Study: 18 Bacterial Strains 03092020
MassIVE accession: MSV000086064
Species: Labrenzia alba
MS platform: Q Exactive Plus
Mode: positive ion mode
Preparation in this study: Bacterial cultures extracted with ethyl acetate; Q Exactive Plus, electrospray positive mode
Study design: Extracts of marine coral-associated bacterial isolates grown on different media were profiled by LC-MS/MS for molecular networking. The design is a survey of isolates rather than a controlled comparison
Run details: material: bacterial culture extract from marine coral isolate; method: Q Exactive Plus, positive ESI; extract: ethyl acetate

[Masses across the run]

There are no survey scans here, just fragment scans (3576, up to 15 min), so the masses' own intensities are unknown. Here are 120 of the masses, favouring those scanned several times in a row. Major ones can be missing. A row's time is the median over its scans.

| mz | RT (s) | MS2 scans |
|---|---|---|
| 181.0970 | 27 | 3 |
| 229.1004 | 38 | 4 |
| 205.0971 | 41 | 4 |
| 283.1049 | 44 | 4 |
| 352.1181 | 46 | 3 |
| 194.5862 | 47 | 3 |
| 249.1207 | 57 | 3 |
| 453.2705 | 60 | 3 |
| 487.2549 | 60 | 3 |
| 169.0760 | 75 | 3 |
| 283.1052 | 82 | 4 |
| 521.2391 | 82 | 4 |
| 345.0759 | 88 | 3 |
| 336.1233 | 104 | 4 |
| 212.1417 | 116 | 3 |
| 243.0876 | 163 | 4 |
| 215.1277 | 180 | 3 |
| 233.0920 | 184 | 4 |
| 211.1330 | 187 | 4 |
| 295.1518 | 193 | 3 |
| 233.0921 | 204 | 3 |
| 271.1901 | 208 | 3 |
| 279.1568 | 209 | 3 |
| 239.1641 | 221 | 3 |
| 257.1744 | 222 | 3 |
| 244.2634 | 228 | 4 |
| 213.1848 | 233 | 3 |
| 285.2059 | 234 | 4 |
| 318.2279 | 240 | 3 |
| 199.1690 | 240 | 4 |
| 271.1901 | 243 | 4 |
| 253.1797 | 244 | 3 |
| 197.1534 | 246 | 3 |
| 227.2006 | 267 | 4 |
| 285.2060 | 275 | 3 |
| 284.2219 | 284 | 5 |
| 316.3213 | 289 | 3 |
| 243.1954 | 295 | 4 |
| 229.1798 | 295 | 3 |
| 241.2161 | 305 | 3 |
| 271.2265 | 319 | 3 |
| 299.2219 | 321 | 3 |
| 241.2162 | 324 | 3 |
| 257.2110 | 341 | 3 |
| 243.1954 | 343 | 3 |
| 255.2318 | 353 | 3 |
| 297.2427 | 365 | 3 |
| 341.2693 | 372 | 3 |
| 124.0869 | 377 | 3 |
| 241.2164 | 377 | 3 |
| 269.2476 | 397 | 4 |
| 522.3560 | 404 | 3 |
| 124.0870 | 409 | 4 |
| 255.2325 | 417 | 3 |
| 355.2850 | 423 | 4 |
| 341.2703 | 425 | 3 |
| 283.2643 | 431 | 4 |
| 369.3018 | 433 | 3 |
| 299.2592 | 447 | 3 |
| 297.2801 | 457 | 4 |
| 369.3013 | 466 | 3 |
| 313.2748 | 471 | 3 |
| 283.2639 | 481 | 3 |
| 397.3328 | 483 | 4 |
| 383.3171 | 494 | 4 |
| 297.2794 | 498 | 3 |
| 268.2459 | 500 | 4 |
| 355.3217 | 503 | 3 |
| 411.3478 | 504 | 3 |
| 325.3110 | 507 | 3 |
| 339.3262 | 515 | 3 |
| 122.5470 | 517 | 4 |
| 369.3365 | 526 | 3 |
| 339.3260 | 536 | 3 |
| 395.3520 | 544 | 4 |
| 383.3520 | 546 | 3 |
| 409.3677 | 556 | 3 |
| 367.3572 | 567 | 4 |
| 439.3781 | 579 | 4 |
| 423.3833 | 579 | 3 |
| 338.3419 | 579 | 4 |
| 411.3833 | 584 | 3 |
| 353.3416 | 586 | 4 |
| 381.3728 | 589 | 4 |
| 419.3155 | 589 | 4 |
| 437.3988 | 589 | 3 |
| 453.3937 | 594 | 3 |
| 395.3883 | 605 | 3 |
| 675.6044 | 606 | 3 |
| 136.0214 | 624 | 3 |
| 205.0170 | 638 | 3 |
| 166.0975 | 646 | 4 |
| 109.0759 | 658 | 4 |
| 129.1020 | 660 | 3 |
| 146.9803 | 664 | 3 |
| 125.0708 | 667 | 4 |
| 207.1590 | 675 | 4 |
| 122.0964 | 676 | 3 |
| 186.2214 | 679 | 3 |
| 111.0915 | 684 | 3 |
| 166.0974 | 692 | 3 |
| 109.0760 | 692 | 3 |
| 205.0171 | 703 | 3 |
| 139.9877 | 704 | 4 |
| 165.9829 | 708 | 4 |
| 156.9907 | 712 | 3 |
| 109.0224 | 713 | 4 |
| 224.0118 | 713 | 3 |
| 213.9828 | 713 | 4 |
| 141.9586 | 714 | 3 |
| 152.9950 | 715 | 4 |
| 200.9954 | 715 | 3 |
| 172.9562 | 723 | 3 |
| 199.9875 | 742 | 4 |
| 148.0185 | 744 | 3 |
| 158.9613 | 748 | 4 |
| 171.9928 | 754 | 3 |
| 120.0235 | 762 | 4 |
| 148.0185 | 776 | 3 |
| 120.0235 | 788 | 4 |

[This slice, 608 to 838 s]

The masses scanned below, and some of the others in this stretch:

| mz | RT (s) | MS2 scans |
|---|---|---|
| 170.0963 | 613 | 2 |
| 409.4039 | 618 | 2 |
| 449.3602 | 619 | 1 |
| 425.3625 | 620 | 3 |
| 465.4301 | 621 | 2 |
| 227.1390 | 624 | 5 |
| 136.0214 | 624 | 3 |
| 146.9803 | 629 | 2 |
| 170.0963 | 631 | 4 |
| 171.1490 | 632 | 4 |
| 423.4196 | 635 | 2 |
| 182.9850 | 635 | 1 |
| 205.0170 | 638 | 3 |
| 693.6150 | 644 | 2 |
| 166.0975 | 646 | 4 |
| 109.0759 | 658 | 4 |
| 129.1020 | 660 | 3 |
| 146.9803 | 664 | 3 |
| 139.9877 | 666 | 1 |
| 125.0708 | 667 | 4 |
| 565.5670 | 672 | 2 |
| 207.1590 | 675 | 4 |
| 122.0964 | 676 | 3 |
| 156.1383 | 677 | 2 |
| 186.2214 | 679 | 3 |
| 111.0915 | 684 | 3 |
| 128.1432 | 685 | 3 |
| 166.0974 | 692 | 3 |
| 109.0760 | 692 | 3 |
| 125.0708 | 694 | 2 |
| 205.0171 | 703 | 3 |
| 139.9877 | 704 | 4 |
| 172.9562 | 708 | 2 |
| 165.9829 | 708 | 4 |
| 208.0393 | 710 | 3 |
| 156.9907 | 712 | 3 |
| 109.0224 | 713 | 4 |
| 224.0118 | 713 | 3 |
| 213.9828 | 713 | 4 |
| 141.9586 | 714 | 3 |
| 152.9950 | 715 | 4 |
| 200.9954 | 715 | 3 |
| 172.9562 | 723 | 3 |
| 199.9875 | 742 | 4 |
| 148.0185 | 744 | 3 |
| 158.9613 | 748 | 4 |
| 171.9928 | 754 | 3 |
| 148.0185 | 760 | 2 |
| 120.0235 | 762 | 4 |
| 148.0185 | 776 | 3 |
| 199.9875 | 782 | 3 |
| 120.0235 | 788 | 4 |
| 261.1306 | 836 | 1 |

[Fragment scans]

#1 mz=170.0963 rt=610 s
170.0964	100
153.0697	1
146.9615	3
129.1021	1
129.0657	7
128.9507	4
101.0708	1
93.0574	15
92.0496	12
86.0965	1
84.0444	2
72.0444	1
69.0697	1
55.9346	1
Composition C12H12N+; not identified further. Likely class: Benzene and substituted derivatives.
Assigned peaks:
  m/z 92.0496 C6H6N+ (loss of C6H6)
  m/z 93.0574 C6H7N+•
  m/z 153.0697 C12H9+ (loss of NH3)
  m/z 170.0964 precursor

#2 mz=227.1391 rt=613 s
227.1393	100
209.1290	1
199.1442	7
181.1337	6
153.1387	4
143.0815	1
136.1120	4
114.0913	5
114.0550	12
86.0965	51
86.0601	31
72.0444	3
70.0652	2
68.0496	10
Putatively cyclo(L-Leu-L-4-Hyp) (C11H18N2O3, [M+H]+): CC(C)CC1NC(=O)C2CC(O)CN2C1=O A positional isomer or stereoisomer could give the same spectrum.
Assigned peaks:
  m/z 68.0496 C4H6N+
  m/z 86.0601 C4H8NO+
  m/z 86.0965 C5H12N+
  m/z 114.0550 C5H8NO2+
  m/z 114.0913 C6H12NO+
  m/z 136.1120 C9H14N+ (loss of C2H5NO3)
  m/z 143.0815 C6H11N2O2+ (loss of C5H8O)
  m/z 153.1387 C9H17N2+ (loss of C2H2O3)
  m/z 181.1337 C10H17N2O+ (loss of CH2O2)
  m/z 199.1442 C10H19N2O2+ (loss of CO)
  m/z 227.1393 precursor

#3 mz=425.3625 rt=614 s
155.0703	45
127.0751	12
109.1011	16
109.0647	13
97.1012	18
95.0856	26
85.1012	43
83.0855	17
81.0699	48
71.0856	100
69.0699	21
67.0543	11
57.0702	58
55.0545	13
C26H49O4+; most likely C26H48O4 as [M+H]+. No structure assigned.
Ranked candidates for C26H48O4 [M+H]+:
  DINCH, CC(C)CCCCCCOC(=O)C1CCCCC1C(=O)OCCCCCCC(C)C 26%
  CC(C)CCCCCCCCCCCCCCCOC(=O)C1CCCCC1C(=O)O 10%
  something else 64%
Assigned peaks:
  m/z 55.0545 C4H7+
  m/z 57.0702 C4H9+
  m/z 67.0543 C5H7+
  m/z 69.0699 C5H9+
  m/z 71.0856 C5H11+
  m/z 81.0699 C6H9+
  m/z 83.0855 C6H11+
  m/z 85.1012 C6H13+
  m/z 95.0856 C7H11+
  m/z 97.1012 C7H13+
  m/z 109.0647 C7H9O+
  m/z 109.1011 C8H13+
  m/z 127.0751 C7H11O2+
  m/z 155.0703 C8H11O3+

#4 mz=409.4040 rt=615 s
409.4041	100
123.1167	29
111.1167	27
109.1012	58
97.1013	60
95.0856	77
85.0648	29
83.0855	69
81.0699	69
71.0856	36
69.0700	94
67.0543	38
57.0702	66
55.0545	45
C27H53O2+; most likely C27H52O2 as [M+H]+. No structure assigned.
Assigned peaks:
  m/z 55.0545 C4H7+
  m/z 57.0702 C4H9+
  m/z 67.0543 C5H7+
  m/z 69.0700 C5H9+
  m/z 71.0856 C5H11+
  m/z 81.0699 C6H9+
  m/z 83.0855 C6H11+
  m/z 85.0648 C5H9O+
  m/z 95.0856 C7H11+
  m/z 97.1013 C7H13+
  m/z 109.1012 C8H13+
  m/z 111.1167 C8H15+
  m/z 123.1167 C9H15+
  m/z 409.4041 precursor

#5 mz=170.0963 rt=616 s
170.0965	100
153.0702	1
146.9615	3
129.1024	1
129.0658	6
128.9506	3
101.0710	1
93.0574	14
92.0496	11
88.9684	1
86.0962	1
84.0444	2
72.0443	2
Composition C12H12N+; not identified further. Likely class: Benzene and substituted derivatives.
Assigned peaks:
  m/z 92.0496 C6H6N+ (loss of C6H6)
  m/z 93.0574 C6H7N+•
  m/z 153.0702 C12H9+ (loss of NH3)
  m/z 170.0965 precursor

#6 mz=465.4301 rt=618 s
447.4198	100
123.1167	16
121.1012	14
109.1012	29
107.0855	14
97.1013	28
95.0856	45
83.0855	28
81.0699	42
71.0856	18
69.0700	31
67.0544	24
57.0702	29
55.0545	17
Composition C30H57O3+; not identified further. Likely class: Fatty Acyls.
Assigned peaks:
  m/z 55.0545 C4H7+
  m/z 57.0702 C4H9+
  m/z 67.0544 C5H7+
  m/z 69.0700 C5H9+
  m/z 71.0856 C5H11+
  m/z 81.0699 C6H9+
  m/z 83.0855 C6H11+
  m/z 95.0856 C7H11+
  m/z 97.1013 C7H13+
  m/z 107.0855 C8H11+
  m/z 109.1012 C8H13+
  m/z 121.1012 C9H13+
  m/z 123.1167 C9H15+
  m/z 447.4198 C30H55O2+ (loss of H2O)

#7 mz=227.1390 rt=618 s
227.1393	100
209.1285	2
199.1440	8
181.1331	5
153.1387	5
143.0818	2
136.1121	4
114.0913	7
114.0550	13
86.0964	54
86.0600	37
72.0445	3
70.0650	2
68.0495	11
Level 2: cyclo(L-Leu-L-4-Hyp) | C11H18N2O3 | [M+H]+ | CC(C)CC1NC(=O)C2CC(O)CN2C1=O Regioisomers cannot be ruled out by MS2.
Assigned peaks:
  m/z 68.0495 C4H6N+
  m/z 86.0600 C4H8NO+
  m/z 86.0964 C5H12N+
  m/z 114.0550 C5H8NO2+
  m/z 114.0913 C6H12NO+
  m/z 136.1121 C9H14N+ (loss of C2H5NO3)
  m/z 143.0818 C6H11N2O2+ (loss of C5H8O)
  m/z 153.1387 C9H17N2+ (loss of C2H2O3)
  m/z 181.1331 C10H17N2O+ (loss of CH2O2)
  m/z 199.1440 C10H19N2O2+ (loss of CO)
  m/z 227.1393 precursor

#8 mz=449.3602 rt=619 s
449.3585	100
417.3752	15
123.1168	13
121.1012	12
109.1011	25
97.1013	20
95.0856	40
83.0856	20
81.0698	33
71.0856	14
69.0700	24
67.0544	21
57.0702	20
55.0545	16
Ion formula probably C26H50NaO4+. This ion alone may not settle the call.
Assigned peaks:
  m/z 55.0545 C4H7+
  m/z 57.0702 C4H9+
  m/z 67.0544 C5H7+
  m/z 69.0700 C5H9+
  m/z 71.0856 C5H11+
  m/z 81.0698 C6H9+
  m/z 83.0856 C6H11+
  m/z 95.0856 C7H11+
  m/z 97.1013 C7H13+
  m/z 109.1011 C8H13+
  m/z 121.1012 C9H13+
  m/z 123.1168 C9H15+
  m/z 449.3585 precursor

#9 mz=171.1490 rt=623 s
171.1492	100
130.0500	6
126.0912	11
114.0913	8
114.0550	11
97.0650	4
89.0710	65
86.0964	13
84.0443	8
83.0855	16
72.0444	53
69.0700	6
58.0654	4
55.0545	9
C9H19N2O+; most likely C9H18N2O as [M+H]+. No structure assigned.
Ranked candidates for C9H18N2O [M+H]+:
  3-Cyclohexyl-1,1-dimethylurea, CN(C)C(=O)NC1CCCCC1 36%
  something else 64%
Assigned peaks:
  m/z 55.0545 C4H7+
  m/z 58.0654 C3H8N+
  m/z 69.0700 C5H9+
  m/z 72.0444 C3H6NO+ (loss of C6H13N)
  m/z 83.0855 C6H11+ (loss of C3H8N2O)
  m/z 84.0443 C4H6NO+ (loss of C5H13N)
  m/z 86.0964 C5H12N+ (loss of C4H7NO)
  m/z 89.0710 C3H9N2O+ (loss of C6H10)
  m/z 97.0650 C6H9O+ (loss of C3H10N2)
  m/z 114.0913 C6H12NO+ (loss of C3H7N)
  m/z 126.0912 C7H12NO+ (loss of C2H7N)
  m/z 171.1492 precursor

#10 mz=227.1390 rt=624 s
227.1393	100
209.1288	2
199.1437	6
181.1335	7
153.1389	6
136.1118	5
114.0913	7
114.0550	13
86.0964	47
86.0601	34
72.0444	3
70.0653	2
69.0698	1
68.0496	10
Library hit: cyclo(L-Leu-L-4-Hyp); C11H18N2O3; [M+H]+; CC(C)CC1NC(=O)C2CC(O)CN2C1=O. Regioisomers cannot be ruled out by MS2. Class: Carboxylic acids and derivatives.
Assigned peaks:
  m/z 68.0496 C4H6N+
  m/z 86.0601 C4H8NO+
  m/z 86.0964 C5H12N+
  m/z 114.0550 C5H8NO2+
  m/z 114.0913 C6H12NO+
  m/z 136.1118 C9H14N+ (loss of C2H5NO3)
  m/z 153.1389 C9H17N2+ (loss of C2H2O3)
  m/z 181.1335 C10H17N2O+ (loss of CH2O2)
  m/z 199.1437 C10H19N2O2+ (loss of CO)
  m/z 227.1393 precursor

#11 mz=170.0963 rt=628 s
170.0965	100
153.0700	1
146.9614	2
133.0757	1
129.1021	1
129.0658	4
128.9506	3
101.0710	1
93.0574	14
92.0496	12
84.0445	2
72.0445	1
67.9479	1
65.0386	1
Composition C12H12N+; not identified further. Likely class: Benzene and substituted derivatives.
Assigned peaks:
  m/z 65.0386 C5H5+
  m/z 92.0496 C6H6N+ (loss of C6H6)
  m/z 93.0574 C6H7N+•
  m/z 153.0700 C12H9+ (loss of NH3)
  m/z 170.0965 precursor

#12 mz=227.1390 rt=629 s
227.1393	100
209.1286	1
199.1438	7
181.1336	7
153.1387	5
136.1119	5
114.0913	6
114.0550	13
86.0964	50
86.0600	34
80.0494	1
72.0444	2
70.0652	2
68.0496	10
[M+H]+ of cyclo(L-Leu-L-4-Hyp) (C11H18N2O3); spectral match. CC(C)CC1NC(=O)C2CC(O)CN2C1=O A positional isomer or stereoisomer could give the same spectrum. Compound class: Carboxylic acids and derivatives.
Assigned peaks:
  m/z 68.0496 C4H6N+
  m/z 72.0444 C3H6NO+
  m/z 80.0494 C5H6N+
  m/z 86.0600 C4H8NO+
  m/z 86.0964 C5H12N+
  m/z 114.0550 C5H8NO2+
  m/z 114.0913 C6H12NO+
  m/z 136.1119 C9H14N+ (loss of C2H5NO3)
  m/z 153.1387 C9H17N2+ (loss of C2H2O3)
  m/z 181.1336 C10H17N2O+ (loss of CH2O2)
  m/z 199.1438 C10H19N2O2+ (loss of CO)
  m/z 227.1393 precursor

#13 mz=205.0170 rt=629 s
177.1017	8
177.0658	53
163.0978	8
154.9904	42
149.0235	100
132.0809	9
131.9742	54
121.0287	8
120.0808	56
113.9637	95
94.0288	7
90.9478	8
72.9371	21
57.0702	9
Formula: undetermined. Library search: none.

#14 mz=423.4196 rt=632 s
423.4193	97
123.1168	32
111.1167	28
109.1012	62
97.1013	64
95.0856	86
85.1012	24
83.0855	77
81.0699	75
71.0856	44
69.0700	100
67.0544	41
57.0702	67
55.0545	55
Composition C28H55O2+; not identified further.
Assigned peaks:
  m/z 55.0545 C4H7+
  m/z 57.0702 C4H9+
  m/z 67.0544 C5H7+
  m/z 69.0700 C5H9+
  m/z 71.0856 C5H11+
  m/z 81.0699 C6H9+
  m/z 83.0855 C6H11+
  m/z 85.1012 C6H13+
  m/z 95.0856 C7H11+
  m/z 97.1013 C7H13+
  m/z 109.1012 C8H13+
  m/z 111.1167 C8H15+
  m/z 123.1168 C9H15+
  m/z 423.4193 precursor

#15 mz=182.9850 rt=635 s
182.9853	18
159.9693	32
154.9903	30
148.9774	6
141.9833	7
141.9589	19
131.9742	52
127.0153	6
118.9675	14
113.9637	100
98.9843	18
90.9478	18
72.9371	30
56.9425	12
Likely inorganic or metal-containing ion.

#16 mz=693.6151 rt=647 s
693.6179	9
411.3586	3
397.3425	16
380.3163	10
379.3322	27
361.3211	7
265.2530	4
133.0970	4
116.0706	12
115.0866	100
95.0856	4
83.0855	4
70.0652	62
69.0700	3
C42H81N2O5+; most likely C42H80N2O5 as [M+H]+. No structure assigned. Likely class: Carboxylic acids and derivatives.
Ranked candidates for C42H80N2O5 [M+H]+:
  CCCCCCCCCCCCCCCC(CC(=O)NC(CCCN)C(=O)O)OC(=O)CCCCCCCCCC1CC1CCCCCC 24%
  CCCCCCCCCC=CCCCCCCCC(=O)OC(CCCCCCCCC)CCCCCCCC(=O)NC(CCCN)C(=O)O 3%
  CCCCCCCCC=CCCCCCCCCC(=O)OC(CCCCCCCCCCCCCCC)CC(=O)NC(CCCN)C(=O)O (in silico) 3%
  something else 70%
Assigned peaks:
  m/z 70.0652 C4H8N+
  m/z 115.0866 C5H11N2O+
  m/z 116.0706 C5H10NO2+
  m/z 265.2530 C18H33O+
  m/z 361.3211 C23H41N2O+
  m/z 379.3322 C23H43N2O2+
  m/z 380.3163 C23H42NO3+
  m/z 397.3425 C23H45N2O3+
  m/z 693.6179 precursor

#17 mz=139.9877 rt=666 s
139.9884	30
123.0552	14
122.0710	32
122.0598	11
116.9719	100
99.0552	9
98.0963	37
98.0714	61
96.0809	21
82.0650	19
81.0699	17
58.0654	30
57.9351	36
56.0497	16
Formula: undetermined. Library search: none.

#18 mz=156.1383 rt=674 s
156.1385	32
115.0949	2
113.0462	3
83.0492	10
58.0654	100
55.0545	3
[M+H]+ of C9H17NO, probably Triacetonamine, CC1(C)CC(=O)CC(C)(C)N1.
Ranked candidates for C9H17NO [M+H]+:
  Triacetonamine, CC1(C)CC(=O)CC(C)(C)N1 85%
  something else 15%
Assigned peaks:
  m/z 58.0654 C3H8N+ (loss of C6H10O)
  m/z 83.0492 C5H7O+ (loss of C4H11N)
  m/z 156.1385 precursor

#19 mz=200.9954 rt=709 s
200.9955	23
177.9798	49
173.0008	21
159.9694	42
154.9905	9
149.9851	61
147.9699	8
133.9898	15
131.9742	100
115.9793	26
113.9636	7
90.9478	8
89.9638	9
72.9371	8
Likely inorganic or metal-containing ion.

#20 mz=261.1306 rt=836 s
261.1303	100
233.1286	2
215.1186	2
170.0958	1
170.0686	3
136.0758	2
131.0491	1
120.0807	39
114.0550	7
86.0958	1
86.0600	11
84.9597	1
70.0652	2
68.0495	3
Low-mass fragments fit 120.0807 C8H10N+, 114.0550 C5H8NO2+, 86.0600 C4H8NO+, 68.0495 C4H6N+. Often a marker: 120.0807 (phenylalanine immonium); isomers are possible. Formula: undetermined. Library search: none.

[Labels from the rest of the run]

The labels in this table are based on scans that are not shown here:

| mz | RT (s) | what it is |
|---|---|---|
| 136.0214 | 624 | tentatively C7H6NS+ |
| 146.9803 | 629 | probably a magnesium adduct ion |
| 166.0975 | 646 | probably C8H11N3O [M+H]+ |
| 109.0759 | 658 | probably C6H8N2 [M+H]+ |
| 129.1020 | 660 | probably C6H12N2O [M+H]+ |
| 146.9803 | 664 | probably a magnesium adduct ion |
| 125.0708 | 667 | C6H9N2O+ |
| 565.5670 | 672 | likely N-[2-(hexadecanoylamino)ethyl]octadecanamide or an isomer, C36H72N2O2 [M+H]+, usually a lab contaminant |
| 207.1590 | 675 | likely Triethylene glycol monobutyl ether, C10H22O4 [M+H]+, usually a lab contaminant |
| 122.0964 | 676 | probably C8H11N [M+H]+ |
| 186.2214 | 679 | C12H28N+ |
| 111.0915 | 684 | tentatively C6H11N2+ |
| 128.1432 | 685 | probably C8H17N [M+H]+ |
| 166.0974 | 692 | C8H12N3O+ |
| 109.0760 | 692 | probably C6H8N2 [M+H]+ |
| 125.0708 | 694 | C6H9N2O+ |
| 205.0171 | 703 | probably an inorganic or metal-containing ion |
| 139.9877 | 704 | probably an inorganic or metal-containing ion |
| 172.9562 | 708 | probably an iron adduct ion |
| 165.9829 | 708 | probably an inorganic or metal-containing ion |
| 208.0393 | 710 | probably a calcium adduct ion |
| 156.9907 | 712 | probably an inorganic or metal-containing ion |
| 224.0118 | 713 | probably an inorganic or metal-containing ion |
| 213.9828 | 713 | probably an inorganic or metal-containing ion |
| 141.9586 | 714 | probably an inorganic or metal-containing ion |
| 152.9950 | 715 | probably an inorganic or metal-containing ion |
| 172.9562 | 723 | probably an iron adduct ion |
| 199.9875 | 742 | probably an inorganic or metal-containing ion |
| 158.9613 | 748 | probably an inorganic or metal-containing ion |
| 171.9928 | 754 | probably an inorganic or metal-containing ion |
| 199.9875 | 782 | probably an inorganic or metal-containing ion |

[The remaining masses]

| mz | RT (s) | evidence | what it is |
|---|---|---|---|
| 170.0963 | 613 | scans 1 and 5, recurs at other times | C12H12N+ (perhaps background, or a peak's tail) |
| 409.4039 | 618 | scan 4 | probably C27H52O2 [M+H]+ |
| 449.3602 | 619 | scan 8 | tentatively C26H50NaO4+ |
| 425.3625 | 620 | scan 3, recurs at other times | probably C26H48O4 [M+H]+ (perhaps background, or a peak's tail) |
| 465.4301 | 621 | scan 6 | C30H57O3+ |
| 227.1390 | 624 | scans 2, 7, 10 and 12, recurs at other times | putatively cyclo(L-Leu-L-4-Hyp) or an isomer, C11H18N2O3 [M+H]+ (perhaps background, or a peak's tail) |
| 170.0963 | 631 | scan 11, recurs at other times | C12H12N+ (perhaps background, or a peak's tail) |
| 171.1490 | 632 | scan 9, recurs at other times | probably C9H18N2O [M+H]+ (perhaps background, or a peak's tail) |
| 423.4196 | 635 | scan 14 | C28H55O2+ |
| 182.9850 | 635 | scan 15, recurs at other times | probably an inorganic or metal-containing ion (perhaps background, or a peak's tail) |
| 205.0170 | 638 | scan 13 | not assigned |
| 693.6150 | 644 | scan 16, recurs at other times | probably C42H80N2O5 [M+H]+ (perhaps background, or a peak's tail) |
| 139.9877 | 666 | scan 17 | not assigned |
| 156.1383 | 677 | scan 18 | likely Triacetonamine, C9H17NO [M+H]+, usually a lab contaminant |
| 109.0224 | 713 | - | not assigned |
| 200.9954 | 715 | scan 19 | probably an inorganic or metal-containing ion |
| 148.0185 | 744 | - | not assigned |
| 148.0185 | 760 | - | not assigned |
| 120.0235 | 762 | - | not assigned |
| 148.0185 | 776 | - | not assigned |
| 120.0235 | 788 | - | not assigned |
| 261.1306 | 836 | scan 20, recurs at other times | not assigned (perhaps background, or a peak's tail) |